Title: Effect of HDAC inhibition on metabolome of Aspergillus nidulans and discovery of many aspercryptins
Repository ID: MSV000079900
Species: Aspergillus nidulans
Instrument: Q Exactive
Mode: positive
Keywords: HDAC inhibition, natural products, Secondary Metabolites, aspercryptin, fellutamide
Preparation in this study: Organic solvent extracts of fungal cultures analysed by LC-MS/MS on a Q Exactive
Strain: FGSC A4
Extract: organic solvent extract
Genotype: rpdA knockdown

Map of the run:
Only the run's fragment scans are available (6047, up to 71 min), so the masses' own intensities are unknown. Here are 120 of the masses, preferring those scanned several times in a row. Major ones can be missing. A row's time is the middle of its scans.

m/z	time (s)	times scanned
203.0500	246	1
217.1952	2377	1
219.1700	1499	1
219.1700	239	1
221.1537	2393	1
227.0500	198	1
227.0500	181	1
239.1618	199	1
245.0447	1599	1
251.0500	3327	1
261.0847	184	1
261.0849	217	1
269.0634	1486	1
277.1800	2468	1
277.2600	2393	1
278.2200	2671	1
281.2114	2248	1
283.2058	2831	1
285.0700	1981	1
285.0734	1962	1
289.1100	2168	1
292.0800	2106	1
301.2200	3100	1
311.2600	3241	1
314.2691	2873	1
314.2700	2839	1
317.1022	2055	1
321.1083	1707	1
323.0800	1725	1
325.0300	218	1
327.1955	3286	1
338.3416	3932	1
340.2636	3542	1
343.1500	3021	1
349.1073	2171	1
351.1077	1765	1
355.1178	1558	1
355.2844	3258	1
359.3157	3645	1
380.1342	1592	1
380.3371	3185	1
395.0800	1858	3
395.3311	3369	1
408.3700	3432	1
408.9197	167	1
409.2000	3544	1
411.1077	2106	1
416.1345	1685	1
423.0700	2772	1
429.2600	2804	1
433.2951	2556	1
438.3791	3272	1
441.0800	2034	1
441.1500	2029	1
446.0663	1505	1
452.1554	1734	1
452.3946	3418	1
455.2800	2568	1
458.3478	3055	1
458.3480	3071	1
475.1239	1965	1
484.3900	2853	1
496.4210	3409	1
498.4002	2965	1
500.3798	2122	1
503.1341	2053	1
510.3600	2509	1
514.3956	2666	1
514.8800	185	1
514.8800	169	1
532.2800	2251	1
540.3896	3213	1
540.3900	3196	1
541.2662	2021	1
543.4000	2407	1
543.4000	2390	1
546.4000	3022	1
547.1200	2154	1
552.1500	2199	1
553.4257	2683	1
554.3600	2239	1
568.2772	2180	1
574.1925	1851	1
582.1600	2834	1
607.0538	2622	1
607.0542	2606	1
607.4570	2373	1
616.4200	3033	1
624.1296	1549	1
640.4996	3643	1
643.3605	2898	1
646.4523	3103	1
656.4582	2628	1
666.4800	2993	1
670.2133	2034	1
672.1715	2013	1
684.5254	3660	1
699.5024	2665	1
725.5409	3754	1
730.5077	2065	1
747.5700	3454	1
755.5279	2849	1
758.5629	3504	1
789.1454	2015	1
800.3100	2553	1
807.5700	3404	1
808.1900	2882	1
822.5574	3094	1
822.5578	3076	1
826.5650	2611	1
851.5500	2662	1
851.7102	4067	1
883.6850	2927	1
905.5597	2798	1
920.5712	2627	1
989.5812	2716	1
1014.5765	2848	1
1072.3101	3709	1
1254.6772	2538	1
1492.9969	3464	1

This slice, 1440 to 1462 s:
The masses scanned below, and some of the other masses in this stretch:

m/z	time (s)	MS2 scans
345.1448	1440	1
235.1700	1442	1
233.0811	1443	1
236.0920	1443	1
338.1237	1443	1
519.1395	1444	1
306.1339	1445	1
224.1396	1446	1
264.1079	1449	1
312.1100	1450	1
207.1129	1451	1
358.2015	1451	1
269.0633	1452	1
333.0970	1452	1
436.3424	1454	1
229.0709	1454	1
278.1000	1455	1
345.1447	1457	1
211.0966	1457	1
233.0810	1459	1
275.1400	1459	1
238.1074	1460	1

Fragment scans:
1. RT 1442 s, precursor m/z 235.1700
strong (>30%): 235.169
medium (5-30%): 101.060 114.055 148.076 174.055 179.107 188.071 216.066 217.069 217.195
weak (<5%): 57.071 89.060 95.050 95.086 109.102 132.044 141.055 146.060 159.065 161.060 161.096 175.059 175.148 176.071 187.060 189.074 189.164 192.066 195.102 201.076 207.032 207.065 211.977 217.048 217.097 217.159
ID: Ion formula C15H23O2+; adduct and structure open. A better scan would help confirm this.

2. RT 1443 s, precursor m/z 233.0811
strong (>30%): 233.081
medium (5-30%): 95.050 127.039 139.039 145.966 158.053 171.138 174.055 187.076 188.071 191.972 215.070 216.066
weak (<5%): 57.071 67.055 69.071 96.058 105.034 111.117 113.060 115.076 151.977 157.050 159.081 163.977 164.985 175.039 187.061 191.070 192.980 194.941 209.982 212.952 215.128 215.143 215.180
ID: Ion formula C13H13O4+; adduct and structure open.

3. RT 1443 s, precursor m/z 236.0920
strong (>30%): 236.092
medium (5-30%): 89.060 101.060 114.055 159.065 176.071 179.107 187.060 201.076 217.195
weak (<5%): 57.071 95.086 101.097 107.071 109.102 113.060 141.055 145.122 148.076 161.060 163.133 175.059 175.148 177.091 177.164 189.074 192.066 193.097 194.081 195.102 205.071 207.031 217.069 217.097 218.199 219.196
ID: Mass differences fit C2H2O to 194.081, C2H4O2 to 176.071, C2H5NO2 to 161.060. Small ions: 114.055 C5H8NO2+, 113.060 C6H9O2+, 109.102 C8H13+, 101.060 C5H9O2+, 95.086 C7H11+, 89.060 C4H9O2+. Commonly read as 89.060 (polyethylene glycol unit), though other structures fit.

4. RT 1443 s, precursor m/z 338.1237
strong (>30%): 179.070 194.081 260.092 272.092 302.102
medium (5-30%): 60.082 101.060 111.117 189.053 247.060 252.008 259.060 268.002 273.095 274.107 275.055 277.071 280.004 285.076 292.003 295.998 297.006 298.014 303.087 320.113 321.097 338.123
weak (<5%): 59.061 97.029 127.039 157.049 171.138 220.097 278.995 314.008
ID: Ion formula C16H20NO7+; adduct and structure open.
Annotated peaks: m/z 338.123 C16H20NO7+ precursor; m/z 320.113 C16H18NO6+ (loss of H2O); m/z 303.087 C16H15O6+ (loss of H2O + NH3); m/z 302.102 C16H16NO5+ (loss of 2 H2O); m/z 277.071 C14H13O6+ (loss of C2H7NO); m/z 274.107 C15H16NO4+ (loss of CH2O2 + H2O); m/z 272.092 C15H14NO4+; m/z 260.092 C14H14NO4+ (loss of C2H6O3); m/z 259.060 C14H11O5+; m/z 247.060 C13H11O5+ (loss of C3H9NO2); m/z 220.097 C12H14NO3+; m/z 194.081 C10H12NO3+; m/z 179.070 C10H11O3+; m/z 157.049 C7H9O4+; m/z 127.039 C6H7O3+; m/z 111.117 C8H15+; m/z 101.060 C5H9O2+; m/z 97.029 C5H5O2+; m/z 60.082 C3H10N+

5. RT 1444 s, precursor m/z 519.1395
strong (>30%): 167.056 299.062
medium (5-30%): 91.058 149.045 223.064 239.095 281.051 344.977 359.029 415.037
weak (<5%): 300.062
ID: Likely siloxane background ion.

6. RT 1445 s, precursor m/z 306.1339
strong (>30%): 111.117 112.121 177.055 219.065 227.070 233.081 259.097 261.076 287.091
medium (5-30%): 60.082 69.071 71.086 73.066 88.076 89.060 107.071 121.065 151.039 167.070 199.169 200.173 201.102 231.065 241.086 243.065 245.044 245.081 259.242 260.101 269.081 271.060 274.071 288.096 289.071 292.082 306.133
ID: Likely formula C16H16O5 ([M+NH4]+, ion C16H20NO5+).
Annotated peaks: m/z 306.133 C16H20NO5+ precursor; m/z 261.076 C14H13O5+ (loss of C2H7N); m/z 259.097 C15H15O4+ (loss of CH5NO); m/z 245.081 C14H13O4+ (loss of C2H7NO); m/z 241.086 C15H13O3+; m/z 233.081 C13H13O4+ (loss of C3H7NO); m/z 231.065 C13H11O4+ (loss of C3H9NO); m/z 227.070 C14H11O3+; m/z 219.065 C12H11O4+ (loss of C4H9NO); m/z 177.055 C10H9O3+; m/z 167.070 C9H11O3+; m/z 151.039 C8H7O3+; m/z 121.065 C8H9O+; m/z 111.117 C8H15+; m/z 107.071 C4H11O3+; m/z 89.060 C4H9O2+; m/z 73.066 C4H9O+; m/z 71.086 C5H11+; m/z 69.071 C5H9+

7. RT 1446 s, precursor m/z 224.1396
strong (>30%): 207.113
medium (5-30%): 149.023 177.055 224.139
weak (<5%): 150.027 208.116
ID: Ion formula probably C11H18N3O2+. Another ion of the same compound would help confirm this.
Annotated peaks: m/z 224.139 C11H18N3O2+ precursor; m/z 207.113 C11H15N2O2+ (loss of NH3)

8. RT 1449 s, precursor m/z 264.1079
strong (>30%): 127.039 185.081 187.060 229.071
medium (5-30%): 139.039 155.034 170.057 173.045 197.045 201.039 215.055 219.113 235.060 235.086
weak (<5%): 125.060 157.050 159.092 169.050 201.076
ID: Likely formula C10H14O7 ([M+NH4]+, ion C10H18NO7+).
Annotated peaks: m/z 229.071 C10H13O6+ (loss of H2O + NH3); m/z 215.055 C9H11O6+; m/z 201.039 C8H9O6+; m/z 197.045 C9H9O5+; m/z 187.060 C8H11O5+ (loss of C2H7NO2); m/z 185.081 C9H13O4+ (loss of CH5NO3); m/z 173.045 C7H9O5+ (loss of C3H9NO2); m/z 170.057 C8H10O4+•; m/z 169.050 C8H9O4+; m/z 155.034 C7H7O4+; m/z 139.039 C7H7O3+; m/z 127.039 C6H7O3+; m/z 125.060 C7H9O2+

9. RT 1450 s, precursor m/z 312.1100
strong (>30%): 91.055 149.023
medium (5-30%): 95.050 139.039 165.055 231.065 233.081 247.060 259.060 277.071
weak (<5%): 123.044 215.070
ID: Small ions: 149.023 C8H5O3+, 139.039 C7H7O3+, 95.050 C6H7O+, 91.055 C7H7+. Commonly read as 149.023 (phthalate), 91.055 (benzyl or tropylium), though other structures fit.

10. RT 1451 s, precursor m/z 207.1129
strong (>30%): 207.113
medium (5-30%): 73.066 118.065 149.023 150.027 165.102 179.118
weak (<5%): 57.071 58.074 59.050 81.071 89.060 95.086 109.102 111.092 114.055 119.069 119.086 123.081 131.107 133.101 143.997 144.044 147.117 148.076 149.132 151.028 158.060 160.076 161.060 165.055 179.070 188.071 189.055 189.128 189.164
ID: Ion formula probably C11H15N2O2+.
Annotated peaks: m/z 207.113 C11H15N2O2+ precursor; m/z 179.118 C10H15N2O+ (loss of CO); m/z 165.102 C9H13N2O+ (loss of C2H2O); m/z 161.060 C10H9O2+ (loss of CH6N2); m/z 160.076 C10H10NO+ (loss of CH5NO); m/z 158.060 C10H8NO+; m/z 148.076 C9H10NO+ (loss of C2H5NO); m/z 144.044 C9H6NO+; m/z 133.101 C10H13+ (loss of CH2N2O2); m/z 123.081 C8H11O+ (loss of C3H4N2O); m/z 118.065 C8H8N+ (loss of C3H7NO2); m/z 114.055 C5H8NO2+ (loss of C6H7N); m/z 111.092 C6H11N2+ (loss of C5H4O2); m/z 109.102 C8H13+ (loss of C3H2N2O2); m/z 95.086 C7H11+; m/z 73.066 C4H9O+; m/z 59.050 C3H7O+; m/z 57.071 C4H9+

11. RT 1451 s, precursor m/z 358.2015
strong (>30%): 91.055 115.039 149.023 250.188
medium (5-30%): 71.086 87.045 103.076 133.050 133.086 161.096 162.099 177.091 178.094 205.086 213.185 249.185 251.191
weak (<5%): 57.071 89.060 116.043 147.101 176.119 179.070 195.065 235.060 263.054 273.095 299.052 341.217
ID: Likely formula C21H24O4 ([M+NH4]+, ion C21H28NO4+).
Annotated peaks: m/z 205.086 C12H13O3+; m/z 195.065 C10H11O4+; m/z 177.091 C11H13O2+; m/z 161.096 C11H13O+; m/z 149.023 C8H5O3+; m/z 133.050 C5H9O4+; m/z 115.039 C5H7O3+; m/z 103.076 C5H11O2+; m/z 91.055 C7H7+; m/z 87.045 C4H7O2+; m/z 71.086 C5H11+

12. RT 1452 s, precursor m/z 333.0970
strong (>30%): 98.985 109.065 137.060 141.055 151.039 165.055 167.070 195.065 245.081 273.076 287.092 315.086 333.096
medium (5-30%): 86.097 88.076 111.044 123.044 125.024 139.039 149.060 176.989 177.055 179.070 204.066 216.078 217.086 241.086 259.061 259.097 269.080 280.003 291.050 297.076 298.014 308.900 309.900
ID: Mass differences fit H2O to 315.086, 2 H2O to 297.076, CH2O2 to 287.092, C2H4O2 to 273.076. Small ions: 141.055 C7H9O3+, 139.039 C7H7O3+, 125.024 C6H5O3+, 123.044 C7H7O2+, 111.044 C6H7O2+, 109.065 C7H9O+, 88.076 C4H10NO+, 86.097 C5H12N+. Commonly read as 86.097 (leucine or isoleucine immonium), though other structures fit.

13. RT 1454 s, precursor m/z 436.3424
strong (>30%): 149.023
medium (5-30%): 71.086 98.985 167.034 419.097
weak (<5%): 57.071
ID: Likely formula C26H42O4 ([M+NH4]+, ion C26H46NO4+). Likely class: Benzene and substituted derivatives.
Ranked candidates for C26H42O4 [M+NH4]+: Dinonyl phthalate, CCCCCCCCCOC(=O)c1ccccc1C(=O)OCCCCCCCCC (11%); Octyl decyl phthalate, CCCCCCCCCCOC(=O)c1ccccc1C(=O)OCCCCCCCC (5%); 1-O-heptyl 2-O-undecyl benzene-1,2-dicarboxylate, CCCCCCCCCCCOC(=O)c1ccccc1C(=O)OCCCCCCC (4%); bis(2-ethylheptyl) benzene-1,2-dicarboxylate, CCCCCC(CC)COC(=O)c1ccccc1C(=O)OCC(CC)CCCCC (3%); other (77%)
Annotated peaks: m/z 167.034 C8H7O4+; m/z 149.023 C8H5O3+; m/z 71.086 C5H11+; m/z 57.071 C4H9+

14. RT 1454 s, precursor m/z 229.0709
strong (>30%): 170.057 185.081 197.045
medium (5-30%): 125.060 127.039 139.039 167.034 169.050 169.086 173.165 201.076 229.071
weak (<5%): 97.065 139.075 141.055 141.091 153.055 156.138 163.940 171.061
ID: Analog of 4-O-methylgallic acid (COc1c(O)cc(C(=O)O)cc1O); mass difference +44.0262, +C2H4O. Formula C10H12O6, [M+H]+. The scaffold is a hypothesis.
Annotated peaks: m/z 229.071 C10H13O6+ precursor; m/z 197.045 C9H9O5+ (loss of CH4O); m/z 185.081 C9H13O4+ (loss of CO2); m/z 170.057 C8H10O4+•; m/z 169.050 C8H9O4+ (loss of C2H4O2); m/z 167.034 C8H7O4+ (loss of C2H6O2); m/z 153.055 C8H9O3+ (loss of C2H4O3); m/z 141.055 C7H9O3+ (loss of C3H4O3); m/z 139.075 C8H11O2+ (loss of C2H2O4); m/z 139.039 C7H7O3+ (loss of C3H6O3); m/z 127.039 C6H7O3+; m/z 125.060 C7H9O2+; m/z 97.065 C6H9O+

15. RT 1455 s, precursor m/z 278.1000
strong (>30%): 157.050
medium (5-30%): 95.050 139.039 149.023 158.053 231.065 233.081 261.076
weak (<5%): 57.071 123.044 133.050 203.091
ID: Formula candidates: C12H17NNaO5+, score 0.20. Small ions: 139.039 C7H7O3+, 95.050 C6H7O+.

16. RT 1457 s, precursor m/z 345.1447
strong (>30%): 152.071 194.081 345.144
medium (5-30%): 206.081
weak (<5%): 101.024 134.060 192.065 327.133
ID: Ion formula C18H21N2O5+; adduct and structure open.
Annotated peaks: m/z 345.144 C18H21N2O5+ precursor; m/z 206.081 C11H12NO3+; m/z 194.081 C10H12NO3+; m/z 192.065 C10H10NO3+; m/z 152.071 C8H10NO2+; m/z 101.024 C4H5O3+

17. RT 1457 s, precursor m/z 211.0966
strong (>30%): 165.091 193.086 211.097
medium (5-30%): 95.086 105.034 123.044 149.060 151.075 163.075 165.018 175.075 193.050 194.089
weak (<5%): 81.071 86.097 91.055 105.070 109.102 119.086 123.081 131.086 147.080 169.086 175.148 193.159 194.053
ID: Likely formula C11H14O4 ([M+H]+, ion C11H15O4+).
Annotated peaks: m/z 211.097 C11H15O4+ precursor; m/z 193.086 C11H13O3+ (loss of H2O); m/z 175.075 C11H11O2+ (loss of 2 H2O); m/z 165.091 C10H13O2+ (loss of CH2O2); m/z 163.075 C10H11O2+ (loss of CH4O2); m/z 151.075 C9H11O2+ (loss of C2H4O2); m/z 149.060 C9H9O2+ (loss of C2H6O2); m/z 147.080 C10H11O+ (loss of CH2O2 + H2O); m/z 131.086 C10H11+ (loss of CH4O4); m/z 123.081 C8H11O+ (loss of C3H4O3); m/z 123.044 C7H7O2+ (loss of C4H8O2); m/z 109.102 C8H13+; m/z 105.034 C7H5O+; m/z 95.086 C7H11+

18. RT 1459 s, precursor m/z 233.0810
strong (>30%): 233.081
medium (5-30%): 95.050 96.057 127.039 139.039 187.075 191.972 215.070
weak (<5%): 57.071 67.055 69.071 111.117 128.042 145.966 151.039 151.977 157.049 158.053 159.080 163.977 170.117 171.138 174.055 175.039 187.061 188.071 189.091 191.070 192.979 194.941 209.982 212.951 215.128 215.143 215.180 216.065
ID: Ion formula C13H13O4+; adduct and structure open.
Annotated peaks: m/z 233.081 C13H13O4+ precursor; m/z 215.070 C13H11O3+ (loss of H2O); m/z 191.070 C11H11O3+ (loss of C2H2O); m/z 189.091 C12H13O2+ (loss of CO2); m/z 187.075 C12H11O2+ (loss of CH2O2); m/z 175.039 C10H7O3+ (loss of C3H6O); m/z 159.080 C11H11O+ (loss of C2H2O3); m/z 157.049 C7H9O4+ (loss of C6H4); m/z 151.039 C8H7O3+ (loss of C5H6O); m/z 139.039 C7H7O3+ (loss of C6H6O); m/z 127.039 C6H7O3+; m/z 95.050 C6H7O+; m/z 69.071 C5H9+; m/z 67.055 C5H7+

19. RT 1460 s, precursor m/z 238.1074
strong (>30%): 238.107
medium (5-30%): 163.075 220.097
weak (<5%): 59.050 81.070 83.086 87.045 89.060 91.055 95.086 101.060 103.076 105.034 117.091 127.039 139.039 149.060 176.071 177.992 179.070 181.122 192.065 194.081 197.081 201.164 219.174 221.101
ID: Ion formula C12H16NO4+; adduct and structure open.
Annotated peaks: m/z 238.107 C12H16NO4+ precursor; m/z 220.097 C12H14NO3+ (loss of H2O); m/z 197.081 C10H13O4+ (loss of C2H3N); m/z 194.081 C10H12NO3+ (loss of C2H4O); m/z 192.065 C10H10NO3+ (loss of C2H6O); m/z 179.070 C10H11O3+ (loss of C2H5NO); m/z 176.071 C10H10NO2+ (loss of C2H6O2); m/z 163.075 C10H11O2+ (loss of C2H5NO2); m/z 149.060 C9H9O2+ (loss of C3H7NO2); m/z 139.039 C7H7O3+ (loss of C5H9NO); m/z 127.039 C6H7O3+; m/z 117.091 C6H13O2+; m/z 105.034 C7H5O+; m/z 103.076 C5H11O2+; m/z 101.060 C5H9O2+; m/z 95.086 C7H11+; m/z 91.055 C7H7+; m/z 89.060 C4H9O2+; m/z 87.045 C4H7O2+; m/z 59.050 C3H7O+

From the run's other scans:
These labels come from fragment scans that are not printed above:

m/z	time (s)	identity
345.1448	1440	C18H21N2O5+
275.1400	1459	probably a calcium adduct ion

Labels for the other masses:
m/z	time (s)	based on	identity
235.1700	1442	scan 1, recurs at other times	probably C15H23O2+ (perhaps background, or a peak's tail)
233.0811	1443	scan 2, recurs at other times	probably C13H13O4+ (perhaps background, or a peak's tail)
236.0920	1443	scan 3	unknown
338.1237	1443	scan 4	C16H20NO7+
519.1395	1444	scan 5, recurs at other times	probably a siloxane background ion (perhaps background, or a peak's tail)
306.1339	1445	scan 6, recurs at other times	probably C16H16O5 [M+NH4]+ (perhaps background, or a peak's tail)
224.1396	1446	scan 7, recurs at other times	tentatively C11H18N3O2+ (perhaps background, or a peak's tail)
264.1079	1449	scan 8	probably C10H14O7 [M+NH4]+
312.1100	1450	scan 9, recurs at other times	unknown (perhaps background, or a peak's tail)
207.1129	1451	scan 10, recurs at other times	tentatively C11H15N2O2+ (perhaps background, or a peak's tail)
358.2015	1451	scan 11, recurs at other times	probably C21H24O4 [M+NH4]+ (perhaps background, or a peak's tail)
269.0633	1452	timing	probably [M+Na]+ of the molecule that gives 264.1079 (C10H14O7)
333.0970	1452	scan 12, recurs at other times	unknown (perhaps background, or a peak's tail)
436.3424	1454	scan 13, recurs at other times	probably C26H42O4 [M+NH4]+ (perhaps background, or a peak's tail)
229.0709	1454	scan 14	probably C10H12O6 [M+H]+
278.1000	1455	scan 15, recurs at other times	unknown (perhaps background, or a peak's tail)
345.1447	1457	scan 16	C18H21N2O5+
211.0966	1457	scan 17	probably C11H14O4 [M+H]+
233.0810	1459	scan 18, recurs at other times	C13H13O4+ (perhaps background, or a peak's tail)
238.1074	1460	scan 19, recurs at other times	C12H16NO4+ (perhaps background, or a peak's tail)

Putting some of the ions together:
- At 1449 s, 2 masses probably come from one molecule, C10H14O7: 264.1079 [M+NH4]+ and 269.0633 [M+Na]+.